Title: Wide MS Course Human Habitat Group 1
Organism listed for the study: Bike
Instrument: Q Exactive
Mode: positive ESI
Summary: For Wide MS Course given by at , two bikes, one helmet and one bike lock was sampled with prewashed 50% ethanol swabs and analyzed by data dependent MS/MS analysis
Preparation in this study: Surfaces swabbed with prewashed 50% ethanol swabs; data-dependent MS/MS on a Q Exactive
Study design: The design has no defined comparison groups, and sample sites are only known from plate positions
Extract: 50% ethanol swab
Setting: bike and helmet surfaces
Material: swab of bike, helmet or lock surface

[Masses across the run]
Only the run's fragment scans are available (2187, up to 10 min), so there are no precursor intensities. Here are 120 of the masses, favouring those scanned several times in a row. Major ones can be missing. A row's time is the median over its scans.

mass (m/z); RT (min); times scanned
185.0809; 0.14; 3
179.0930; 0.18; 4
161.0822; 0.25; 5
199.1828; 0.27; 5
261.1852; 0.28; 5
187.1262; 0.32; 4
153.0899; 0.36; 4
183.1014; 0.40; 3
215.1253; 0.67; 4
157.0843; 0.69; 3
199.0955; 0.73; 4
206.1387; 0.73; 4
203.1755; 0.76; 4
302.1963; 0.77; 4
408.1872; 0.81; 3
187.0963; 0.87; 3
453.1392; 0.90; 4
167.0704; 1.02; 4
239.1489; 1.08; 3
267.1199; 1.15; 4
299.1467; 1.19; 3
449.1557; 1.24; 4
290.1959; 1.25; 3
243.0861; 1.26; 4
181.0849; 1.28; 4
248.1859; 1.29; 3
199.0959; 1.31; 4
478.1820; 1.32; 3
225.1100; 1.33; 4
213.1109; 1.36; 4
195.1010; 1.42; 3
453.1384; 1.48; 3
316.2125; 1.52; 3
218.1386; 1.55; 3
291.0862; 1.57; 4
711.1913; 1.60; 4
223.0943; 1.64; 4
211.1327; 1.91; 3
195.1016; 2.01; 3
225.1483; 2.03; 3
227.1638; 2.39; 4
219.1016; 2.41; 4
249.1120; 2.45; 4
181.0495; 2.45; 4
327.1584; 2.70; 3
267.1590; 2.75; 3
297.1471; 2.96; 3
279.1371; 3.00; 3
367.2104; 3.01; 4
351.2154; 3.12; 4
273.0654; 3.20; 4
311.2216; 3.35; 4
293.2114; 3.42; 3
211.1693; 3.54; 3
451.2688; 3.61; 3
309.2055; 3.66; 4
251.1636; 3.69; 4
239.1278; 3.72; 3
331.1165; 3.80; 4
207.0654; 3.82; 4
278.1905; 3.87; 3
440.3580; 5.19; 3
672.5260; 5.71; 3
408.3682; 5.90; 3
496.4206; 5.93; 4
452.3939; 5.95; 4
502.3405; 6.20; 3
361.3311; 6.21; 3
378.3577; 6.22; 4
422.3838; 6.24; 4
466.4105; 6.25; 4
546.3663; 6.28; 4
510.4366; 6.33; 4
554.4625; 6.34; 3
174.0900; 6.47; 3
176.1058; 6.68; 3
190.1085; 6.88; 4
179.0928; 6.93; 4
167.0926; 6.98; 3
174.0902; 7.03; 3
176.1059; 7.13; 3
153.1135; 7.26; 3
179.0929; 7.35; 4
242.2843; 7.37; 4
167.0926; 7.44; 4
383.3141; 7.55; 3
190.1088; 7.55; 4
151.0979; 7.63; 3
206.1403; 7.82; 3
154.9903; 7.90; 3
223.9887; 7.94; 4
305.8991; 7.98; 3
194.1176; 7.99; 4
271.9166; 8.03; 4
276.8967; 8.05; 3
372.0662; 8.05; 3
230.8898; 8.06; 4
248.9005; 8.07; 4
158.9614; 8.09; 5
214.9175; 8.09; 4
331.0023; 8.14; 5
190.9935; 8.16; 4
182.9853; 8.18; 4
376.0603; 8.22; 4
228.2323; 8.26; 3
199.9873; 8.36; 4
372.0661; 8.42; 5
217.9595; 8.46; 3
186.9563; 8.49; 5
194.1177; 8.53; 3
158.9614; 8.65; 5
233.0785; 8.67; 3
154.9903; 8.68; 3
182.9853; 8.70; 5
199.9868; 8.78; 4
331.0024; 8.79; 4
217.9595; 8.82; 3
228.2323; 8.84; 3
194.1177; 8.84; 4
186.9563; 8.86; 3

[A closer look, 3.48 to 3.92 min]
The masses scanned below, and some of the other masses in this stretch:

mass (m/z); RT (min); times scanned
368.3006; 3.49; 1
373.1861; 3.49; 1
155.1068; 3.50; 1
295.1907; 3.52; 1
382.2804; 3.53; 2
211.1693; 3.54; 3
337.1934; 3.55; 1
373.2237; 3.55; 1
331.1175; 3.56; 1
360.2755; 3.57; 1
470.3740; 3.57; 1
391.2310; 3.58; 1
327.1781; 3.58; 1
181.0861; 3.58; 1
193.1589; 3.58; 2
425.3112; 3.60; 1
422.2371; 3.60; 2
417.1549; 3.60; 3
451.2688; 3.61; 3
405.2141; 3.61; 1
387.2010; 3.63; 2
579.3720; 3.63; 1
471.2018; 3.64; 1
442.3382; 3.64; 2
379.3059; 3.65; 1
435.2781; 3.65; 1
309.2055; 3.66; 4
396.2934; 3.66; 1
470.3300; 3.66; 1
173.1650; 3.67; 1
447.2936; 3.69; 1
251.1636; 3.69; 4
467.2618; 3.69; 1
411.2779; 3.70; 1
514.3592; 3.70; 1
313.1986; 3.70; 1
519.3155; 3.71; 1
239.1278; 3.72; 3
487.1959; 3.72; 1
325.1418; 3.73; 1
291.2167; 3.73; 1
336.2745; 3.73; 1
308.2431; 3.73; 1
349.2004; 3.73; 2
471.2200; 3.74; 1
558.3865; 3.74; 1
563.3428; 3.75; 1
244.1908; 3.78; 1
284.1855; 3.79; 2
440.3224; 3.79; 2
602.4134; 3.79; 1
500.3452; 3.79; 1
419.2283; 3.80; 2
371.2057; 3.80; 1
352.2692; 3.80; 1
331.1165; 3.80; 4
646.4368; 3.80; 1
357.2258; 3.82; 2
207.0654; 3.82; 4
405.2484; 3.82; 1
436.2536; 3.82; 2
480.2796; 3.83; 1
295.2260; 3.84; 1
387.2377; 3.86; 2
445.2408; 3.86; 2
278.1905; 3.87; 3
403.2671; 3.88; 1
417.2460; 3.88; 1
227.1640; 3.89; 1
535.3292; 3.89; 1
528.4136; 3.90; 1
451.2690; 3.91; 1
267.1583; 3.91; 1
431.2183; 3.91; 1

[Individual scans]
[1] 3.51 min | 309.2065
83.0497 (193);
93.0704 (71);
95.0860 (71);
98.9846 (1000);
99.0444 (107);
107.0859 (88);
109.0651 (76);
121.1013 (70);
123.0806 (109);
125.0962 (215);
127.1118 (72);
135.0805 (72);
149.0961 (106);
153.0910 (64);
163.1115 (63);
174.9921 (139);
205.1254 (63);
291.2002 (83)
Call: Fragment formulas: 125.0962 C8H13O+, 123.0806 C8H11O+, 99.0444 C5H7O2+, 83.0497 C5H7O+. Composition C18H29O4+; not identified further. Some main peaks are unassigned, so the spectrum may be mixed.

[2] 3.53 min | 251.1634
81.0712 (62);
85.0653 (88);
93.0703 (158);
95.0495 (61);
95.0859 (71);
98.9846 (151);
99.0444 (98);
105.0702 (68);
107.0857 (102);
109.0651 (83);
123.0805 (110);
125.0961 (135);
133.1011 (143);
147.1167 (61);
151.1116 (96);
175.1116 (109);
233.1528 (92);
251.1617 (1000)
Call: Precursor loses H2O to 233.1528. Small ions: 133.1011 C10H13+, 125.0961 C8H13O+, 123.0805 C8H11O+, 107.0857 C8H11+, 93.0703 C7H9+.

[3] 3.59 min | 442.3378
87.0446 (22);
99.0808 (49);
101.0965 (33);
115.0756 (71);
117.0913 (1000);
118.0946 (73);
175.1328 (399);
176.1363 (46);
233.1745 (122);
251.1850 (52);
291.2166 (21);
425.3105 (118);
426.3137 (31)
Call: [M+NH4]+ of C21H44O8, probably PPG (7), CC(O)COC(C)COC(C)COC(C)COC(C)COC(C)COC(C)CO. (p = 0.76).
Ranked candidates for C21H44O8 [M+NH4]+: PPG (7), CC(O)COC(C)COC(C)COC(C)COC(C)COC(C)COC(C)CO 76%; CC(O)COCC(C)OCC(C)OCC(C)OCC(C)OCC(C)OCC(C)O 4%; something else 20%

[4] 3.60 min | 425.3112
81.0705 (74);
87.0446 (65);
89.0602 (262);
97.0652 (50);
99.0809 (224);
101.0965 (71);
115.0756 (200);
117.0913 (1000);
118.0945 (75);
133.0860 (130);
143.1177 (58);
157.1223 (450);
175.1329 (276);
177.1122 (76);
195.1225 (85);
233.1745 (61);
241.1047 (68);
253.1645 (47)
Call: Appears at about the same time as scan 3, and the two masses fit one molecule, C21H44O8, as [M+NH4]+ there and [M+H]+ here. Fragments: 157.1223 C9H17O2+, 117.0913 C6H13O2+. Likely PPG (7), CC(O)COC(C)COC(C)COC(C)COC(C)COC(C)COC(C)CO or a close isomer (C21H44O8, [M+H]+). (p = 0.74).
Ranked candidates for C21H44O8 [M+H]+: PPG (7), CC(O)COC(C)COC(C)COC(C)COC(C)COC(C)COC(C)CO 32%; OCCCOCCCOCCCOCCCOCCCOCCCOCCCO 5%; CC(O)COCC(C)OCC(C)OCC(C)OCC(C)OCC(C)OCC(C)O 4%; something else 59%

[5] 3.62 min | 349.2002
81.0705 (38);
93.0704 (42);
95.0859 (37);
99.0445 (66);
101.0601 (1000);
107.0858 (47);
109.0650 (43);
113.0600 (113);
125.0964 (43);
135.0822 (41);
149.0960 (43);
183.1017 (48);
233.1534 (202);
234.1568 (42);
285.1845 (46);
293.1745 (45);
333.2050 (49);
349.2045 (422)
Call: Ion formula probably C20H29O5+. This scan alone may not settle the call. (p = 0.80)

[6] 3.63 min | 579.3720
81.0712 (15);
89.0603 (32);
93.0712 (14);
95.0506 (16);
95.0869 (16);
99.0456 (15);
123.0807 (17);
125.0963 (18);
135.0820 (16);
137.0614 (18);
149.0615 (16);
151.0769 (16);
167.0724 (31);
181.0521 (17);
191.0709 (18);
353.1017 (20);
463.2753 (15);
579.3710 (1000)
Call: Small ions: 125.0963 C8H13O+, 123.0807 C8H11O+, 89.0603 C4H9O2+.

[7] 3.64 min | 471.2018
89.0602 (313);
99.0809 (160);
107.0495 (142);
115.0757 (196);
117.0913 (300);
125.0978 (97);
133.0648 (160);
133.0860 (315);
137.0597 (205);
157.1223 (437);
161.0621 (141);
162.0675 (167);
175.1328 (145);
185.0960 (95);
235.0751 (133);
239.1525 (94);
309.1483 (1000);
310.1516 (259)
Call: Precursor loses C6H10O5 to 309.1483. Ion formula probably C26H31O8+. This scan alone may not settle the call. (p = 0.72)

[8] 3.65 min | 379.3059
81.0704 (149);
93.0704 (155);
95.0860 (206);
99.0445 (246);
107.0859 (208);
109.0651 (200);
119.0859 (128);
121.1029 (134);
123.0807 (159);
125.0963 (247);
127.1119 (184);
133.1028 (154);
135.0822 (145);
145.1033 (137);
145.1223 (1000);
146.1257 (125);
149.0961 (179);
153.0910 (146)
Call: Small ions: 145.1223 C8H17O2+, 125.0963 C8H13O+, 107.0859 C8H11+, 99.0445 C5H7O2+, 95.0860 C7H11+. Tentative formulas, best first: C20H43O6+, score 0.38.

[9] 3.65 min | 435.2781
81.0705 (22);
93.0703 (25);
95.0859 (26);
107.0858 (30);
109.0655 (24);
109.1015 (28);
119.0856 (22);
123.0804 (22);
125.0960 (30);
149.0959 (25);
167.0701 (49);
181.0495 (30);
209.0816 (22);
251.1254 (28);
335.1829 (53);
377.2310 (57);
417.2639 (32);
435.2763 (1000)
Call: Small ions: 149.0959 C10H13O+, 125.0960 C8H13O+, 109.1015 C8H13+, 107.0858 C8H11+, 95.0859 C7H11+.

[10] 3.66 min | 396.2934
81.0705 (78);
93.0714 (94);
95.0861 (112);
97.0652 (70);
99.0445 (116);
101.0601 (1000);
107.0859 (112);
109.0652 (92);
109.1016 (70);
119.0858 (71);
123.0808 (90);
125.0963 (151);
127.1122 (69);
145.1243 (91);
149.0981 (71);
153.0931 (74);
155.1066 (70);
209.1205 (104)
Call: Fragments: 125.0963 C8H13O+, 107.0859 C8H11+, 101.0601 C5H9O2+, 99.0445 C5H7O2+. Ion C19H42NO7+, likely [M+NH4]+ of C19H38O7; structure open. (p = 0.82)

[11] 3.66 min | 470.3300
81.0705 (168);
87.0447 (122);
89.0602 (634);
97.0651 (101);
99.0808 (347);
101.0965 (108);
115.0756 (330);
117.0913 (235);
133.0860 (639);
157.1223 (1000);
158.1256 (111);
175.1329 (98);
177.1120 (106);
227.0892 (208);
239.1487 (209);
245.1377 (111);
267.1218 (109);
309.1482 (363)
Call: Small ions: 157.1223 C9H17O2+, 133.0860 C6H13O3+, 115.0756 C6H11O2+, 99.0808 C6H11O+, 89.0602 C4H9O2+.

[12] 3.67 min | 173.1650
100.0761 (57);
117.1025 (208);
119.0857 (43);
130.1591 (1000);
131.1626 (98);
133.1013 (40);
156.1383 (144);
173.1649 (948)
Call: Assigned ions: 156.1383 C9H18NO+, 130.1591 C8H20N+, 117.1025 C5H13N2O+, 100.0761 C5H10NO+. Ion C9H21N2O+, likely [M+H]+ of C9H20N2O; structure open. (p = 0.98). Likely class: Organic carbonic acids and derivatives.
Ranked candidates for C9H20N2O [M+H]+: 1,1-dibutylurea, CCCCN(CCCC)C(N)=O 46%; something else 54%

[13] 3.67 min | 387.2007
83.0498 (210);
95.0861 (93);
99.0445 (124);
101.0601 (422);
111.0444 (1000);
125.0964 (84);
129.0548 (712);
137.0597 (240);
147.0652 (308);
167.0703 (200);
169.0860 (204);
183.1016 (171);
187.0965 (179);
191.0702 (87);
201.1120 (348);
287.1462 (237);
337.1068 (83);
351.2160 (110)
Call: Assigned ions: 129.0548 C6H9O3+, 111.0444 C6H7O2+, 101.0601 C5H9O2+. Ion C19H31O8+, likely [M+H]+ of C19H30O8; structure open. (p = 0.83)

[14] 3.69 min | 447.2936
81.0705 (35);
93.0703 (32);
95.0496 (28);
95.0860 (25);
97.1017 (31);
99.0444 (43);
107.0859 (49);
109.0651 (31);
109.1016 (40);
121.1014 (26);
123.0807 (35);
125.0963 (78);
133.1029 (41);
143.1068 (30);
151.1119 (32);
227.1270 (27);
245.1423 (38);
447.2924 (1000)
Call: Appears at about the same time as scan 3, and the two masses fit one molecule, C21H44O8, as [M+NH4]+ there and [M+Na]+ here. Likely PPG (7), CC(O)COC(C)COC(C)COC(C)COC(C)COC(C)COC(C)CO or a close isomer (C21H44O8, [M+Na]+). This ion alone may not settle the call. (p = 0.74)

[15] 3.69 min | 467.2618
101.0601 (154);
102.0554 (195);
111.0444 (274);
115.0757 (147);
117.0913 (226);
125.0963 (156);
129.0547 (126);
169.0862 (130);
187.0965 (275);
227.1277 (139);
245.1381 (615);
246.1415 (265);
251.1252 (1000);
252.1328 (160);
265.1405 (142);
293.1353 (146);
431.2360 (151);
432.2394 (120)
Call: Small ions: 125.0963 C8H13O+, 117.0913 C6H13O2+, 111.0444 C6H7O2+, 102.0554 C4H8NO2+, 101.0601 C5H9O2+.

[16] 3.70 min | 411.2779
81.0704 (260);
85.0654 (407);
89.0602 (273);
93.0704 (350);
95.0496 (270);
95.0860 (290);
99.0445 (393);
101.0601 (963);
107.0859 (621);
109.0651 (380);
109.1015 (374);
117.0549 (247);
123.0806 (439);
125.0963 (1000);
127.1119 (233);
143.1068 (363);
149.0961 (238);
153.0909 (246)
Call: Small ions: 125.0963 C8H13O+, 123.0806 C8H11O+, 107.0859 C8H11+, 101.0601 C5H9O2+, 85.0654 C5H9O+.

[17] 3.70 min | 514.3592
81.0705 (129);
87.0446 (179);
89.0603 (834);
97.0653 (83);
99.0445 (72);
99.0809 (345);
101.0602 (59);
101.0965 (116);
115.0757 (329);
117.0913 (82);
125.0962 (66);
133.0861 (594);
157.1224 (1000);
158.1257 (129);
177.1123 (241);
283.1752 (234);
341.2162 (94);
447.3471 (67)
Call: Small ions: 157.1224 C9H17O2+, 133.0861 C6H13O3+, 115.0757 C6H11O2+, 99.0809 C6H11O+, 89.0603 C4H9O2+. Tentative formulas, best first: C24H52NO10+, score 0.44.

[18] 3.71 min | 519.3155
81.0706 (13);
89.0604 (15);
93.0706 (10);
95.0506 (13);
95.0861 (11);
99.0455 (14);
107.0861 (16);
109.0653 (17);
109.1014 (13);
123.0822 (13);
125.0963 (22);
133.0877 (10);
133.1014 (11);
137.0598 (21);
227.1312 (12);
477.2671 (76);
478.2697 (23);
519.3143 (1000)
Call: Small ions: 125.0963 C8H13O+, 109.1014 C8H13+, 109.0653 C7H9O+, 107.0861 C8H11+, 89.0604 C4H9O2+.

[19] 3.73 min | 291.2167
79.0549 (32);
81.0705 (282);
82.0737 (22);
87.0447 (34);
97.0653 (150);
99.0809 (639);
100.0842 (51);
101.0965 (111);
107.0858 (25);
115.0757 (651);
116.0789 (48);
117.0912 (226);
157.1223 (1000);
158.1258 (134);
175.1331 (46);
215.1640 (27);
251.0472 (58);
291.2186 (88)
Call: Ion C15H31O5+, likely [M+H]+ of C15H30O5; structure open. (p = 0.81)

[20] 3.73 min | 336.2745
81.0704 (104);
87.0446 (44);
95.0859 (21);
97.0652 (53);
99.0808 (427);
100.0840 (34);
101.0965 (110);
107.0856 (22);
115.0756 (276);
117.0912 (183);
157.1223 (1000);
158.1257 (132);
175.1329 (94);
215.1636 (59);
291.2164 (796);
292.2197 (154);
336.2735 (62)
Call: Precursor loses C2H7N to 291.2164. Tentative formulas, best first: C17H38NO5+, score 0.82. Under C17H38NO5+: peaks explained: 291.2164 C15H31O5+, 157.1223 C9H17O2+, 99.0808 C6H11O+.

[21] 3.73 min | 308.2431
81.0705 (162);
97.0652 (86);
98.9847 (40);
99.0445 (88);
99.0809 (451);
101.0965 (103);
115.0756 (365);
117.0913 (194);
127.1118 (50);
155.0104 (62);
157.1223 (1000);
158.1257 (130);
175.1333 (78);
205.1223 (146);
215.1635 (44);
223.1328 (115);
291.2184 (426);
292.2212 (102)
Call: Appears at about the same time as scan 19, and the two masses fit one molecule, C15H30O5, as [M+H]+ there and [M+NH4]+ here. That would make the ion C15H34NO5+.

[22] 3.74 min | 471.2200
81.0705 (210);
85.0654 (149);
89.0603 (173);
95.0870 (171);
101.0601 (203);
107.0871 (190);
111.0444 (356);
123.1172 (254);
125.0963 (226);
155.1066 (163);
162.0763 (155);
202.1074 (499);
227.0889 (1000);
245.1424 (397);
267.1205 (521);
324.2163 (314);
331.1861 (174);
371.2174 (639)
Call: Small ions: 125.0963 C8H13O+, 123.1172 C9H15+, 111.0444 C6H7O2+, 101.0601 C5H9O2+, 81.0705 C6H9+.

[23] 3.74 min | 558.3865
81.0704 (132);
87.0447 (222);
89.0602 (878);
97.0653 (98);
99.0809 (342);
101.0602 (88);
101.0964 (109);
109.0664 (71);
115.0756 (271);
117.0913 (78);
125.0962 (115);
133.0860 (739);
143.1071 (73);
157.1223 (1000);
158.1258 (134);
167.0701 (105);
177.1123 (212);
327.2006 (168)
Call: Small ions: 157.1223 C9H17O2+, 133.0860 C6H13O3+, 115.0756 C6H11O2+, 99.0809 C6H11O+, 89.0602 C4H9O2+.

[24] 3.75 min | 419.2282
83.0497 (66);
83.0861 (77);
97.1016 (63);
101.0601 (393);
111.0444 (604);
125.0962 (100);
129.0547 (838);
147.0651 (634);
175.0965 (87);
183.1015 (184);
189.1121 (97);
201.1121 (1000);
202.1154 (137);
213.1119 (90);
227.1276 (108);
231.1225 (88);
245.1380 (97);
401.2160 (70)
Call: Fragment formulas: 201.1121 C10H17O4+, 147.0651 C6H11O4+, 129.0547 C6H9O3+, 111.0444 C6H7O2+. [M+H]+ of C20H34O9; a weak lead is (AA-BD)2 linear, O=C(O)CCCCC(=O)OCCCCOC(=O)CCCCC(=O)OCCCCO or something close to it. (p = 0.56).
Ranked candidates for C20H34O9 [M+H]+: (AA-BD)2 linear, O=C(O)CCCCC(=O)OCCCCOC(=O)CCCCC(=O)OCCCCO 30%; something else 70%

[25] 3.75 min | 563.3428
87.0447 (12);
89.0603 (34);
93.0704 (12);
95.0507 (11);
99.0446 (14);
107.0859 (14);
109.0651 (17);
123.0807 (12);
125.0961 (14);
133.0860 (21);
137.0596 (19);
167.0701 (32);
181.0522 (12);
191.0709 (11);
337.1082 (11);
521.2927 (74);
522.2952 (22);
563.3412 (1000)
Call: Small ions: 133.0860 C6H13O3+, 125.0961 C8H13O+, 109.0651 C7H9O+, 99.0446 C5H7O2+, 89.0603 C4H9O2+.

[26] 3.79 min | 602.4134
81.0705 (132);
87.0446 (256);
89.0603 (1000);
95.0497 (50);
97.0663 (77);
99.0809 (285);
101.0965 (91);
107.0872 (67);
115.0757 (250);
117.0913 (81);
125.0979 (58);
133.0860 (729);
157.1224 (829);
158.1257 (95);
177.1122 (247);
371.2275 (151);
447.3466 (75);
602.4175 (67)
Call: Small ions: 157.1224 C9H17O2+, 133.0860 C6H13O3+, 99.0809 C6H11O+, 89.0603 C4H9O2+, 87.0446 C4H7O2+.

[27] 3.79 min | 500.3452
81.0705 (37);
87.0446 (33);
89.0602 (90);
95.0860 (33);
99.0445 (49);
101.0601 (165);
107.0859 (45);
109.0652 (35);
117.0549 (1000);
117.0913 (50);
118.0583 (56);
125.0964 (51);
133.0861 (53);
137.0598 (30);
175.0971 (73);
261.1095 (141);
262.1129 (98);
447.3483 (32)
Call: Fragment formulas: 117.0549 C5H9O3+, 101.0601 C5H9O2+, 89.0602 C4H9O2+. Ion C23H50NO10+, likely [M+NH4]+ of C23H46O10; structure open. (p = 0.90).
Ranked candidates for C23H46O10 [M+NH4]+: CC(O)COC(C)COC(C)COC(C)COC(C)COC(C)COC(C)COCC(=O)O (in silico) 7%; CC(CO)OCC(C)OCC(C)OCC(C)OCC(C)OCC(C)OCC(C)OCC(=O)O (in silico) 4%; something else 89%

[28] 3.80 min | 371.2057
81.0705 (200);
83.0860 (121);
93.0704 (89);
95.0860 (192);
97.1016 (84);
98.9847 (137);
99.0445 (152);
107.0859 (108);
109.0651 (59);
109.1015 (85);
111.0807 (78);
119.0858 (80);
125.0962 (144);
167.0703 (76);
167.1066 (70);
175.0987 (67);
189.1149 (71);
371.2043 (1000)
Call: Small ions: 125.0962 C8H13O+, 99.0445 C5H7O2+, 95.0860 C7H11+, 83.0860 C6H11+, 81.0705 C6H9+.

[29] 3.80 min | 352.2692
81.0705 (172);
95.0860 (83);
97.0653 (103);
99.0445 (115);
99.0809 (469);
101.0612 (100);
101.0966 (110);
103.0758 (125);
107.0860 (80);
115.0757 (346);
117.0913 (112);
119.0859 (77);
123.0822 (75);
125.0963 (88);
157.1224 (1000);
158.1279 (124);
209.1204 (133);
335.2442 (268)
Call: Fragment formulas: 157.1224 C9H17O2+, 99.0809 C6H11O+. Ion C17H38NO6+, likely [M+NH4]+ of C17H34O6; structure open. (p = 0.88)

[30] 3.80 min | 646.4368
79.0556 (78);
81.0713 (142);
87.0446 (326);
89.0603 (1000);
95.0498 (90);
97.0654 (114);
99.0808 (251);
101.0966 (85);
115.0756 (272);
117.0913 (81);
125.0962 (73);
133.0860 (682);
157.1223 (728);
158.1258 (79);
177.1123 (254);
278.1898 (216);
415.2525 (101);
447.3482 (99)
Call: Fragment formulas: 157.1223 C9H17O2+, 89.0603 C4H9O2+. Ion formula probably C30H64NO13+. (p = 0.68)

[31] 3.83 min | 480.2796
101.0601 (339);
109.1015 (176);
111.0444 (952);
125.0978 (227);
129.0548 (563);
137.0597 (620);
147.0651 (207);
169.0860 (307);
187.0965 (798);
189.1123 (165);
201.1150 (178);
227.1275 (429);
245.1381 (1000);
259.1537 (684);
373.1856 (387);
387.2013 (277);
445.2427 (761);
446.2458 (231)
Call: Assigned ions: 245.1381 C12H21O5+, 187.0965 C9H15O4+, 111.0444 C6H7O2+. Ion C22H42NO10+, likely [M+NH4]+ of C22H38O10; structure open. (p = 0.95)

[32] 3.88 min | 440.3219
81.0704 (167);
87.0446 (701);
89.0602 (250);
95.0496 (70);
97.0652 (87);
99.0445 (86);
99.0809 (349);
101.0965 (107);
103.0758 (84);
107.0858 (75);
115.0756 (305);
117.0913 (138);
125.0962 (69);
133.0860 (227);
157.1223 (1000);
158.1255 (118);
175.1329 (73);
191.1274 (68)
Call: Fragments: 157.1223 C9H17O2+, 115.0756 C6H11O2+, 99.0809 C6H11O+, 87.0446 C4H7O2+. Ion C21H46NO8+, likely [M+NH4]+ of C21H42O8; structure open. (p = 0.94).
Ranked candidates for C21H42O8 [M+NH4]+: C=CCOCC(C)OCC(C)OCC(C)OCC(C)OCCOCCOCCO (in silico) 20%; something else 80%

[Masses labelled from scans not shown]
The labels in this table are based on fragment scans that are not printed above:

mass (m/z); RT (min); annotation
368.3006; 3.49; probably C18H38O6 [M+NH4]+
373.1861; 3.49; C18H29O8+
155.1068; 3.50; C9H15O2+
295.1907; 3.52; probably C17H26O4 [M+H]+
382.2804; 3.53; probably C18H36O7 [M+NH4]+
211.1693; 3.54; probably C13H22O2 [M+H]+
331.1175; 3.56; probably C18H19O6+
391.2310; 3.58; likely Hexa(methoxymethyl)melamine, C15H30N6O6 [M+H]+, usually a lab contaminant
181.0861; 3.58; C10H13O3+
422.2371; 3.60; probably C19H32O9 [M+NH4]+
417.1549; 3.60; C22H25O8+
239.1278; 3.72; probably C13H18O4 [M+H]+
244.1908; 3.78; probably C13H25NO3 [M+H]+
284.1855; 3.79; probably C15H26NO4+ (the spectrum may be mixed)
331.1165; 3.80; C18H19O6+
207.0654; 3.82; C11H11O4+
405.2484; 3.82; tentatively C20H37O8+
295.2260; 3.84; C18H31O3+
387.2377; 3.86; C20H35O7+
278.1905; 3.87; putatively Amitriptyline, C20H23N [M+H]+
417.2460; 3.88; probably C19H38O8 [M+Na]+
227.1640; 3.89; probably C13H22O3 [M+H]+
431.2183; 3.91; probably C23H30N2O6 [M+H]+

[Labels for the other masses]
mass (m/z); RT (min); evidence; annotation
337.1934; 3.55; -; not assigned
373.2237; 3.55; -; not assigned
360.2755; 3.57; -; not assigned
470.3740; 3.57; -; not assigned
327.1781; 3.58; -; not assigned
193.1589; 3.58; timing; probably [M+H-H2O]+ of the molecule that gives 211.1693 (C13H22O2)
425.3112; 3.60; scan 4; likely PPG (7) or an isomer, C21H44O8 [M+H]+, usually a lab contaminant
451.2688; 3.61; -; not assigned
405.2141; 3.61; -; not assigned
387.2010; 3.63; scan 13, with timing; probably [M+H-H2O]+ of the molecule that gives 422.2371 (C19H32O9)
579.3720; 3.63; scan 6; not assigned
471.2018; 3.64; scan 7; tentatively C26H31O8+
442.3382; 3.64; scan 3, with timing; probably [M+NH4]+ of the molecule that gives 425.3112 (likely PPG (7) or an isomer), usually a lab contaminant
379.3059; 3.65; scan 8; not assigned
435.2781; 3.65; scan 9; not assigned
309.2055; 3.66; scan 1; probably C18H29O4+ (the spectrum may be mixed)
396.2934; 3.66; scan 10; probably C19H38O7 [M+NH4]+
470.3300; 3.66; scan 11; not assigned
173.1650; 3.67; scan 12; probably C9H20N2O [M+H]+
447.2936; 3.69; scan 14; likely PPG (7) or an isomer, C21H44O8 [M+Na]+, usually a lab contaminant
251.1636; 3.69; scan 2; not assigned
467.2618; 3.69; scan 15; not assigned
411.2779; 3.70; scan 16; not assigned
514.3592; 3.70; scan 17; not assigned
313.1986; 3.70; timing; probably [M+Na]+ of the molecule that gives 291.2167 (C15H30O5)
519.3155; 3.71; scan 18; not assigned
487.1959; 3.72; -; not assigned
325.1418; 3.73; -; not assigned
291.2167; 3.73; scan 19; probably C15H30O5 [M+H]+
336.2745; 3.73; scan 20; not assigned
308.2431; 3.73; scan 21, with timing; probably [M+NH4]+ of the molecule that gives 291.2167 (C15H30O5)
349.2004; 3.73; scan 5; tentatively C20H29O5+
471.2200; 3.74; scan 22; not assigned
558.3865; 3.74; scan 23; not assigned
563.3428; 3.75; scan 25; not assigned
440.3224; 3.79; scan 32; probably C21H42O8 [M+NH4]+
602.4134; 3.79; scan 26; not assigned
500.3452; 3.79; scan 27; probably C23H46O10 [M+NH4]+
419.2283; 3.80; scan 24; tentatively (AA-BD)2 linear or an isomer, C20H34O9 [M+H]+, usually a lab contaminant
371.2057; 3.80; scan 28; not assigned
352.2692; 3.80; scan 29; probably C17H34O6 [M+NH4]+
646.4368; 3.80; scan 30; tentatively C30H64NO13+
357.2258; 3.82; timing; probably [M+Na]+ of the molecule that gives 352.2692 (C17H34O6)
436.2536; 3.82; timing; probably [M+NH4]+ of the molecule that gives 419.2283 (tentatively (AA-BD)2 linear or an isomer), usually a lab contaminant
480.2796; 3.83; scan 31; probably C22H38O10 [M+NH4]+
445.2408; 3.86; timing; probably [M+H-H2O]+ of the molecule that gives 480.2796 (C22H38O10)
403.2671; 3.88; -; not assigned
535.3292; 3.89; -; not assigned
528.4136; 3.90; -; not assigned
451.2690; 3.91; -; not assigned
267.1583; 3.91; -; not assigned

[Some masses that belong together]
- At 3.54 min, 2 masses probably come from one molecule, C13H22O2: 211.1693 [M+H]+ and 193.1589 [M+H-H2O]+.
- At 3.60 min, 2 masses probably come from one molecule, likely PPG (7) or an isomer (C21H44O8), usually a lab contaminant: 425.3112 [M+H]+ and 442.3382 [M+NH4]+.
- At 3.60 min, 2 masses probably come from one molecule, C19H32O9: 422.2371 [M+NH4]+ and 387.2010 [M+H-H2O]+.
- At 3.73 min, 3 masses probably come from one molecule, C15H30O5: 291.2167 [M+H]+, 313.1986 [M+Na]+ and 308.2431 [M+NH4]+.
- At 3.80 min, 2 masses probably come from one molecule, tentatively (AA-BD)2 linear or an isomer (C20H34O9), usually a lab contaminant: 419.2283 [M+H]+ and 436.2536 [M+NH4]+.
- At 3.80 min, 2 masses probably come from one molecule, C17H34O6: 352.2692 [M+NH4]+ and 357.2258 [M+Na]+.
- At 3.83 min, 2 masses probably come from one molecule, C22H38O10: 480.2796 [M+NH4]+ and 445.2408 [M+H-H2O]+.